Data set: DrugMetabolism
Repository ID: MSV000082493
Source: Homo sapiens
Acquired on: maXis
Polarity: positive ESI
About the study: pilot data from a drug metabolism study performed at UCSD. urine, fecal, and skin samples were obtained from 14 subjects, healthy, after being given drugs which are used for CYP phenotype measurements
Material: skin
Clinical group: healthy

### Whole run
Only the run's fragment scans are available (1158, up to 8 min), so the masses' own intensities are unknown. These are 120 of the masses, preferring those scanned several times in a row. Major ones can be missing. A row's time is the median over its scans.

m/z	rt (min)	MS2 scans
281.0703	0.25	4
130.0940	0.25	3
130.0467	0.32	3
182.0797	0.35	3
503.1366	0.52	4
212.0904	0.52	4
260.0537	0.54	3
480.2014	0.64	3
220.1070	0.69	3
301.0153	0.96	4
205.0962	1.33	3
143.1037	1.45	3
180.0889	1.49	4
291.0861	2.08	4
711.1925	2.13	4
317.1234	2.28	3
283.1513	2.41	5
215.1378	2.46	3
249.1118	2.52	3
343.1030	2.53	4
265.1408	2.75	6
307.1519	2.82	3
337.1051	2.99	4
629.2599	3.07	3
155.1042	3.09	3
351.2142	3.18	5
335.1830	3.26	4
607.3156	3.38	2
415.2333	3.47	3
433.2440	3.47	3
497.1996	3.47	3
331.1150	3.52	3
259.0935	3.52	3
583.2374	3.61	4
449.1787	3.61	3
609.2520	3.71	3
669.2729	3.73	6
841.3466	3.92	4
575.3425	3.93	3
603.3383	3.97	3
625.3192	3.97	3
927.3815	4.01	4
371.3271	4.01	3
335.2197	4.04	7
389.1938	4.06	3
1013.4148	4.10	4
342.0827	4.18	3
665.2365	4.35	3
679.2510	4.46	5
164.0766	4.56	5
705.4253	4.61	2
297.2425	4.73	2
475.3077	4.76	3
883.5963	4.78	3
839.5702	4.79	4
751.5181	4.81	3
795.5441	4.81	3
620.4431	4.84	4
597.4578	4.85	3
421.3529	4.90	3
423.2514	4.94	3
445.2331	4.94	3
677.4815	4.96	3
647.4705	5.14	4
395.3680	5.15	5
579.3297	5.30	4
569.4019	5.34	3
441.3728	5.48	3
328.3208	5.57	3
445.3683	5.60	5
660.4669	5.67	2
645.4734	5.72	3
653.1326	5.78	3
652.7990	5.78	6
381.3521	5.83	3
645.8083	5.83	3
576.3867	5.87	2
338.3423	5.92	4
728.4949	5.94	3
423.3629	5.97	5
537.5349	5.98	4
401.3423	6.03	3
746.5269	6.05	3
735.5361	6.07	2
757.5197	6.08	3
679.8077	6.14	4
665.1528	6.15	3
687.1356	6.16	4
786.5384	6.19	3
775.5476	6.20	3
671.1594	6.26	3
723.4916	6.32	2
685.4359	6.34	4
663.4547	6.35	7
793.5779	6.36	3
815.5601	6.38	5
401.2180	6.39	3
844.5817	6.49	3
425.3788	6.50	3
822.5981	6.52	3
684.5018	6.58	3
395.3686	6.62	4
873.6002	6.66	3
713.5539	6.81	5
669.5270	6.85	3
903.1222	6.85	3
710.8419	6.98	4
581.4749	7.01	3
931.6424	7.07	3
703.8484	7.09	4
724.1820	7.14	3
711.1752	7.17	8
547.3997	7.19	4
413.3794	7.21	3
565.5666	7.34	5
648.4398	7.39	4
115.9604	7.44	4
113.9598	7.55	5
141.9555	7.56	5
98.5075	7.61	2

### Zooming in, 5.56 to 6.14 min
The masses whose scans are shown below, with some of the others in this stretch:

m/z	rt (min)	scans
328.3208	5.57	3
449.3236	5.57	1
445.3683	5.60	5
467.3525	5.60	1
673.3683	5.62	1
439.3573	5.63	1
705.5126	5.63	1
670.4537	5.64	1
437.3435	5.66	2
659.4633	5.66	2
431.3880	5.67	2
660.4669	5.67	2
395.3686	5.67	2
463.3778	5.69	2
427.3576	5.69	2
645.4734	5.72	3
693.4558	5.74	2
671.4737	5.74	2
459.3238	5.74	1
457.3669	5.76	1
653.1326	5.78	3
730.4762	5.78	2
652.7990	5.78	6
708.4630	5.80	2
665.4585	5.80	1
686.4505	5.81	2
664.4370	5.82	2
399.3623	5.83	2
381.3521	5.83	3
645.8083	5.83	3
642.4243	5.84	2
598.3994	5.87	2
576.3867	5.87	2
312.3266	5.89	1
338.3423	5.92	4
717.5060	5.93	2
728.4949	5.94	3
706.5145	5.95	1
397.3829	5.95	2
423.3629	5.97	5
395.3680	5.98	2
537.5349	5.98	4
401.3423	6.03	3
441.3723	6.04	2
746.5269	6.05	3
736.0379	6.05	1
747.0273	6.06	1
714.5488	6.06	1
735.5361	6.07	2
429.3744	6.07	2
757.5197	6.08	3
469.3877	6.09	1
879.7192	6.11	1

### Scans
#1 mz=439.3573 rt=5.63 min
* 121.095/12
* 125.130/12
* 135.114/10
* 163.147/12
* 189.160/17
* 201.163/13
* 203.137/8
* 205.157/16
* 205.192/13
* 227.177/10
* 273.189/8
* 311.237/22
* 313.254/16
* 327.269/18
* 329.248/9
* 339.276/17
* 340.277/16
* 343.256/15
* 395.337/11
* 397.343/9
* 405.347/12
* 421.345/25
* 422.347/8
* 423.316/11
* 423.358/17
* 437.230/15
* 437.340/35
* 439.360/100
The ion is C30H47O2+.

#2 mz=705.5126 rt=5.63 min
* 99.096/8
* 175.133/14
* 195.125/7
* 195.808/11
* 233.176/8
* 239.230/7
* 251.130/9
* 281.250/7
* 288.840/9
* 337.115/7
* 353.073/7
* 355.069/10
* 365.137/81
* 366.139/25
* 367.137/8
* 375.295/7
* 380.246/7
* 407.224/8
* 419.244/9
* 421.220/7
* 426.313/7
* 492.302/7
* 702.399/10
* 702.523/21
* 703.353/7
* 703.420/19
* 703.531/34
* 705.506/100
Best ion formula, uncertain: C36H74NaO11+. Another ion of the same compound would help confirm this.

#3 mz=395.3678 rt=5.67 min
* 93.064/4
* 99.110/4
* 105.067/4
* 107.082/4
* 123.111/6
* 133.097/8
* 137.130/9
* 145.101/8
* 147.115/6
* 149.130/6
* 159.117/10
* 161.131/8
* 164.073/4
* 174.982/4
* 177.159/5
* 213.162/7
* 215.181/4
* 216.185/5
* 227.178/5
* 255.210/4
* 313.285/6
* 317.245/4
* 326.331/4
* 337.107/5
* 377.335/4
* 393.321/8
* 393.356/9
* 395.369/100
Best ion formula, uncertain: C29H47+. A better scan would help confirm this.

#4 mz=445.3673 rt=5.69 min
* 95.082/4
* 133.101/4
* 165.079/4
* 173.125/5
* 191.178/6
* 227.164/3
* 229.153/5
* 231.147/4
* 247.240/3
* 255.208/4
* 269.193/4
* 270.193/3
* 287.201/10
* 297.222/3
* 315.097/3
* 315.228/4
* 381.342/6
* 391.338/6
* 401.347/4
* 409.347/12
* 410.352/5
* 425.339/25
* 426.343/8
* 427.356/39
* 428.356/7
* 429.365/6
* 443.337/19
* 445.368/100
Best ion formula, uncertain: C29H49O3+.

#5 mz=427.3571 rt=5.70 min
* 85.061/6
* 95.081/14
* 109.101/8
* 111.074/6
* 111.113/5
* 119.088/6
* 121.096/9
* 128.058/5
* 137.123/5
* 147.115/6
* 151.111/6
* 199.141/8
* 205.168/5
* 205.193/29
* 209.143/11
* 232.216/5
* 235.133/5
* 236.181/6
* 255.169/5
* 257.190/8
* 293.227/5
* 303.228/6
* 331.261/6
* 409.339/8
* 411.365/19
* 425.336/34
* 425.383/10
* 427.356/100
Best ion formula, uncertain: C29H47O2+.

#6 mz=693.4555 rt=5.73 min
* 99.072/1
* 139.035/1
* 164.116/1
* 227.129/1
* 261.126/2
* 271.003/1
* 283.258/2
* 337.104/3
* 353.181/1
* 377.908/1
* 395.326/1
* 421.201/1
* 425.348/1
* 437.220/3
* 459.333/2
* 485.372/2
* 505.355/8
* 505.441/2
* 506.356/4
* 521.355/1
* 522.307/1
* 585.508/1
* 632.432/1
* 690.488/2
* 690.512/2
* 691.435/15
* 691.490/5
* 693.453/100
The ion is C37H66NaO10+. Another ion of the same compound would help confirm this.

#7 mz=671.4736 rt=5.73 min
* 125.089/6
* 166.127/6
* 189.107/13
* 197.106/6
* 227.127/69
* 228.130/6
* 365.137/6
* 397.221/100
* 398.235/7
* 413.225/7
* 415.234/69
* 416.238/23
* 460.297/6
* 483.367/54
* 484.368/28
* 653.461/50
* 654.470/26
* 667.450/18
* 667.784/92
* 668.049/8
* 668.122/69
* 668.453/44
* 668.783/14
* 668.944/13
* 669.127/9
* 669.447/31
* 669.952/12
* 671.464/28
Best ion formula, uncertain: C37H67O10+.
Annotated peaks:
227.127: C12H19O4+
397.221: C21H33O7+
415.234: C21H35O8+
483.367: C28H51O6+
653.461: C37H65O9+
671.464: C37H67O10+ precursor

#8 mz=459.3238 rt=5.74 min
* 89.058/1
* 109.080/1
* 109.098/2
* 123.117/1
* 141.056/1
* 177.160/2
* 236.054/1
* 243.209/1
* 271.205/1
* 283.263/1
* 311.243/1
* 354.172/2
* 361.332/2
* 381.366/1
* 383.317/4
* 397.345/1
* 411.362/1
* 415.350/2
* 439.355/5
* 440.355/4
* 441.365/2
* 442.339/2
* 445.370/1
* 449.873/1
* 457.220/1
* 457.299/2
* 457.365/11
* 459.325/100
Best ion formula, uncertain: C30H44NaO2+. Another ion of the same compound would help confirm this.

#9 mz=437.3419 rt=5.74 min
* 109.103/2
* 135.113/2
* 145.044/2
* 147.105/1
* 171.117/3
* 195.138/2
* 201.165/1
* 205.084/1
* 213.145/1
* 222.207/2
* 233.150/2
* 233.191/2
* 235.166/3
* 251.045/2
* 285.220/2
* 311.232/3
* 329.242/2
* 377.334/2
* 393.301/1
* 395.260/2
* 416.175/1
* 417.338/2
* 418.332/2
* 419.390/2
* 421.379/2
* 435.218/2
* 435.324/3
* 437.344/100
Best ion formula, uncertain: C30H45O2+. A better scan would help confirm this.

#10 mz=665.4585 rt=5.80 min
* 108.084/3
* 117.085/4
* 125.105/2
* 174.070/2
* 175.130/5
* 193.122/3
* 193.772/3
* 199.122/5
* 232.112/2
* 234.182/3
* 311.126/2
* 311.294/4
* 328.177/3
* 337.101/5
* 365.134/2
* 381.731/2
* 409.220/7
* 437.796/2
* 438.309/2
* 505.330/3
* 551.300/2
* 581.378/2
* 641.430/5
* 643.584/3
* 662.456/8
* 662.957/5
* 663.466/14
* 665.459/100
The ion is C36H66NaO9+. Another ion of the same compound would help confirm this.

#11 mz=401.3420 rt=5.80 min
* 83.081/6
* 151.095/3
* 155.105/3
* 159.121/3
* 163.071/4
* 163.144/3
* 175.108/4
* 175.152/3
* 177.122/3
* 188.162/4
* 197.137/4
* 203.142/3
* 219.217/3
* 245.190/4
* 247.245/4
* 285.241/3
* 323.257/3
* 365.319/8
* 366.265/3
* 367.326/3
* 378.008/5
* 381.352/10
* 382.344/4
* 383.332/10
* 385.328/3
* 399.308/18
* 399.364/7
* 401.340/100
Best ion formula, uncertain: C27H45O2+.

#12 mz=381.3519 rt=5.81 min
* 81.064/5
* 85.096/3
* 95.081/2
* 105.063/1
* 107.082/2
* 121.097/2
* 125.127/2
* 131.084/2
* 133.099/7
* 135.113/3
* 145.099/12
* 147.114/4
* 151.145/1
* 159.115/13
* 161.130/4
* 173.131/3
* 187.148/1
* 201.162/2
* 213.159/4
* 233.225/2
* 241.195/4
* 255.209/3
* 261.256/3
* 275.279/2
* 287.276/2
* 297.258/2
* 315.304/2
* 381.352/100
Best ion formula, uncertain: C28H45+. A better scan would help confirm this.

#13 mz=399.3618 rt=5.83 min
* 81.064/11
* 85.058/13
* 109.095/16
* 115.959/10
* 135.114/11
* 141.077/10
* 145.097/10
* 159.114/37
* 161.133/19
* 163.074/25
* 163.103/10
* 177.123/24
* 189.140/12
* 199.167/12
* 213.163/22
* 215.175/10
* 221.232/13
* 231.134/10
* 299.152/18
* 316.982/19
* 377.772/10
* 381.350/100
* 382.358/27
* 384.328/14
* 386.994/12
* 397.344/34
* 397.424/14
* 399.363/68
Best ion formula, uncertain: C28H47O+.

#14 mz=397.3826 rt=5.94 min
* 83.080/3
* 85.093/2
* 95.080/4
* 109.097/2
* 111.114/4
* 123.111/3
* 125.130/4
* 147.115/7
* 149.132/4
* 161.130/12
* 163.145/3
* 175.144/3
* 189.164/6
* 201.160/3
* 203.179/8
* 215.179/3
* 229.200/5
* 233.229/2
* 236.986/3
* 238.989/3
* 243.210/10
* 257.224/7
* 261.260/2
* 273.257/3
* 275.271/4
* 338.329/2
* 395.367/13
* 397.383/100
The ion is C29H49+.

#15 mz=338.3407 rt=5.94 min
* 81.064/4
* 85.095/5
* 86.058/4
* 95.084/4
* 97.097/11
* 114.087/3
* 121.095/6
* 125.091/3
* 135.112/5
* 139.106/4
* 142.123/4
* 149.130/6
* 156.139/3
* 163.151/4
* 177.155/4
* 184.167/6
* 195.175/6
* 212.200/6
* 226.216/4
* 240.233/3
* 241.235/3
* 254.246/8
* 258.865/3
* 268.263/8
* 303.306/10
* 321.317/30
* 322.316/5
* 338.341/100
Likely the lipid FA 22:1 amide (C22H43NO, [M+H]+).
Annotated peaks:
95.084: C7H11+
142.123: C8H16NO+
184.167: C11H22NO+
195.175: C13H23O+
212.200: C13H26NO+
226.216: C14H28NO+
240.233: C15H30NO+
254.246: C16H32NO+
268.263: C17H34NO+
303.306: C22H39+
321.317: C22H41O+
338.341: C22H44NO+ precursor

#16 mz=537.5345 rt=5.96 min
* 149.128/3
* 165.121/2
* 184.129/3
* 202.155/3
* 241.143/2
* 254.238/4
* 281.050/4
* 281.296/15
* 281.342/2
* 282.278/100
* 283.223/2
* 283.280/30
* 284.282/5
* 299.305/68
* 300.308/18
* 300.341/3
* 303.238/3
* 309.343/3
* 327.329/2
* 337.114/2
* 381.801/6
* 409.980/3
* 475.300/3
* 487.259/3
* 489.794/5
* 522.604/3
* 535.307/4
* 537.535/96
[M+H]+ of C34H68N2O2; a weak lead is N-[2-(hexadecanoylamino)ethyl]hexadecanamide, CCCCCCCCCCCCCCCC(=O)NCCNC(=O)CCCCCCCCCCCCCCC or something close to it. Class: Fatty Acyls. A better scan would help confirm this.
Annotated peaks:
281.296: C18H37N2+
282.278: C18H36NO+
299.305: C18H39N2O+
537.535: C34H69N2O2+ precursor

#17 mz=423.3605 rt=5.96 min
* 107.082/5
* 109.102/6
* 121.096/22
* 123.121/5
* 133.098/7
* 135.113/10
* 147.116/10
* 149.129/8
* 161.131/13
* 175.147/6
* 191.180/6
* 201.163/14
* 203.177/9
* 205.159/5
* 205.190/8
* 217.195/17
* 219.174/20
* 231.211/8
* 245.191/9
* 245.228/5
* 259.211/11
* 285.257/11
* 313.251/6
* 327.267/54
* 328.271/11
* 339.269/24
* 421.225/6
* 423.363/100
C30H47O+; most likely C30H46O as [M+H]+. No structure assigned.
Annotated peaks:
109.102: C8H13+
147.116: C11H15+
161.131: C12H17+
175.147: C13H19+
191.180: C14H23+
201.163: C15H21+
203.177: C15H23+
205.159: C14H21O+
217.195: C16H25+
219.174: C15H23O+
231.211: C17H27+
245.191: C17H25O+
245.228: C18H29+
285.257: C21H33+
313.251: C22H33O+
327.267: C23H35O+
339.269: C24H35O+
423.363: C30H47O+ precursor

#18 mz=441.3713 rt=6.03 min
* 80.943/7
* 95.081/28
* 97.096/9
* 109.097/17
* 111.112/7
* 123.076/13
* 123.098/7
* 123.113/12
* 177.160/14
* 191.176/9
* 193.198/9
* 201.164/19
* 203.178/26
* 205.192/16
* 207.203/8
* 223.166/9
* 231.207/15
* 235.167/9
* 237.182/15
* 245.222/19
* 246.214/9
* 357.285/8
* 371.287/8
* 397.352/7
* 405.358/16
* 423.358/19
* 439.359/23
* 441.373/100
Best ion formula, uncertain: C30H49O2+.

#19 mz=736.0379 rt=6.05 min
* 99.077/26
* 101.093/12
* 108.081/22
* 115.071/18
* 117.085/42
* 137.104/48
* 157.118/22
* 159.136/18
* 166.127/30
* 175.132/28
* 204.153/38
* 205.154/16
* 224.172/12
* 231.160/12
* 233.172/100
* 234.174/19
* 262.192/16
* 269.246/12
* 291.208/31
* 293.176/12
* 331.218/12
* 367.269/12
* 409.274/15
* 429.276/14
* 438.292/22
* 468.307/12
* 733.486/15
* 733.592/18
By mass alone: 108.081 C7H10N+.

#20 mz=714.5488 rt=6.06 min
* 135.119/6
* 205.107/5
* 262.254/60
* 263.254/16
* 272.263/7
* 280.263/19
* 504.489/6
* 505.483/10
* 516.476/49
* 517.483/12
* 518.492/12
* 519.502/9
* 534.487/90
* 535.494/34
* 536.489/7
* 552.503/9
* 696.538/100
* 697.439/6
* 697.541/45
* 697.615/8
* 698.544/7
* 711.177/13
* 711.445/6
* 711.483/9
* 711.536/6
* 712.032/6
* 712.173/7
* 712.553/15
Tentatively the lipid HexCer 34:2;O3 (C40H75NO9, [M+H]+).
Annotated peaks:
205.107: C9H17O5+
262.254: C18H32N+
280.263: C18H34NO+
516.476: C34H62NO2+
518.492: C34H64NO2+
534.487: C34H64NO3+
696.538: C40H74NO8+

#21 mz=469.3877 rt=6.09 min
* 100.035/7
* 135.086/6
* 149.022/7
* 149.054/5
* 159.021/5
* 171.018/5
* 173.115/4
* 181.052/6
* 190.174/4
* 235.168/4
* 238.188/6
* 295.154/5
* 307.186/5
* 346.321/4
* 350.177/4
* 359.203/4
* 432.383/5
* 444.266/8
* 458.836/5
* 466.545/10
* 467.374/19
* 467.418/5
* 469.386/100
Best ion formula, uncertain: C26H54NaO5+. Another ion of the same compound would help confirm this.

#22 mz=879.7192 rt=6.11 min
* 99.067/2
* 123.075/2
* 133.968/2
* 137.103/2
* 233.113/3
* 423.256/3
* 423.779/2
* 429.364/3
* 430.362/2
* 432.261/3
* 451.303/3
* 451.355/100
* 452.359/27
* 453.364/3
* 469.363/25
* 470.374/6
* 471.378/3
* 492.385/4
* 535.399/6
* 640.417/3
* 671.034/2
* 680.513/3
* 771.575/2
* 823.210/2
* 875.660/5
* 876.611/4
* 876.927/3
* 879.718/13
Best ion formula, uncertain: C58H96NaO4+. Class: Steroids and steroid derivatives.

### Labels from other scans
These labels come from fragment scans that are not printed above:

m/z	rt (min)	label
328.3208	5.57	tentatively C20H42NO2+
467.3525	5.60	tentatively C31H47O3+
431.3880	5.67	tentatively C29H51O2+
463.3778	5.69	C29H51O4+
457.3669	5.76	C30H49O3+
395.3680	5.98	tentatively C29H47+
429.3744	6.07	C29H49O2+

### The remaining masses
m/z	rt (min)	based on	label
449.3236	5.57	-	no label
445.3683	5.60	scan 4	tentatively C29H49O3+
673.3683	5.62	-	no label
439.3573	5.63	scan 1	probably C30H47O2+
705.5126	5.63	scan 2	tentatively C36H74NaO11+
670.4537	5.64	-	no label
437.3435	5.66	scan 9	tentatively C30H45O2+
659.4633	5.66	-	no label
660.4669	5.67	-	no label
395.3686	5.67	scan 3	tentatively C29H47+
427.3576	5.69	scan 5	tentatively C29H47O2+
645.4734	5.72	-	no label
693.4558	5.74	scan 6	probably C37H66NaO10+
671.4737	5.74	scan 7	tentatively C37H67O10+
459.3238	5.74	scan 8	tentatively C30H44NaO2+
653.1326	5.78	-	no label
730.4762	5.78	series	likely an ethoxylated polymer, in a series 44.026 Da apart in neutral mass
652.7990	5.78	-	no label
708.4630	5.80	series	likely an ethoxylated polymer, in a series 44.026 Da apart in neutral mass
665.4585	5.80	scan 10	probably C36H66NaO9+
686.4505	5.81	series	likely an ethoxylated polymer, in a series 44.026 Da apart in neutral mass
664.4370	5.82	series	likely an ethoxylated polymer, in a series 44.026 Da apart in neutral mass
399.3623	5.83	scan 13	tentatively C28H47O+
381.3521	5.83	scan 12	tentatively C28H45+
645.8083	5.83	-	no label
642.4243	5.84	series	likely an ethoxylated polymer, in a series 44.026 Da apart in neutral mass
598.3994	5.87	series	likely an ethoxylated polymer, in a series 44.026 Da apart in neutral mass
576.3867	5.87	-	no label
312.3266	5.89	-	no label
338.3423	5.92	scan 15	likely FA 22:1 amide, C22H43NO [M+H]+, usually a lab contaminant
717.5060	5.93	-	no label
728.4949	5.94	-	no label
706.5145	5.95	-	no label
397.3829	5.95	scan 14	probably C29H49+
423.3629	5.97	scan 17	probably C30H46O [M+H]+
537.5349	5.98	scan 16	tentatively N-[2-(hexadecanoylamino)ethyl]hexadecanamide or an isomer, C34H68N2O2 [M+H]+, usually a lab contaminant
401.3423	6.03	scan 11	tentatively C27H45O2+
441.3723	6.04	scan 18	tentatively C30H49O2+
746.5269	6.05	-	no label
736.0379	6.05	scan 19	no label
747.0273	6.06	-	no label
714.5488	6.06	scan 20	tentatively HexCer 34:2;O3, C40H75NO9 [M+H]+
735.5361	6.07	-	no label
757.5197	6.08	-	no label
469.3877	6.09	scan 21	tentatively C26H54NaO5+
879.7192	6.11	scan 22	tentatively C58H96NaO4+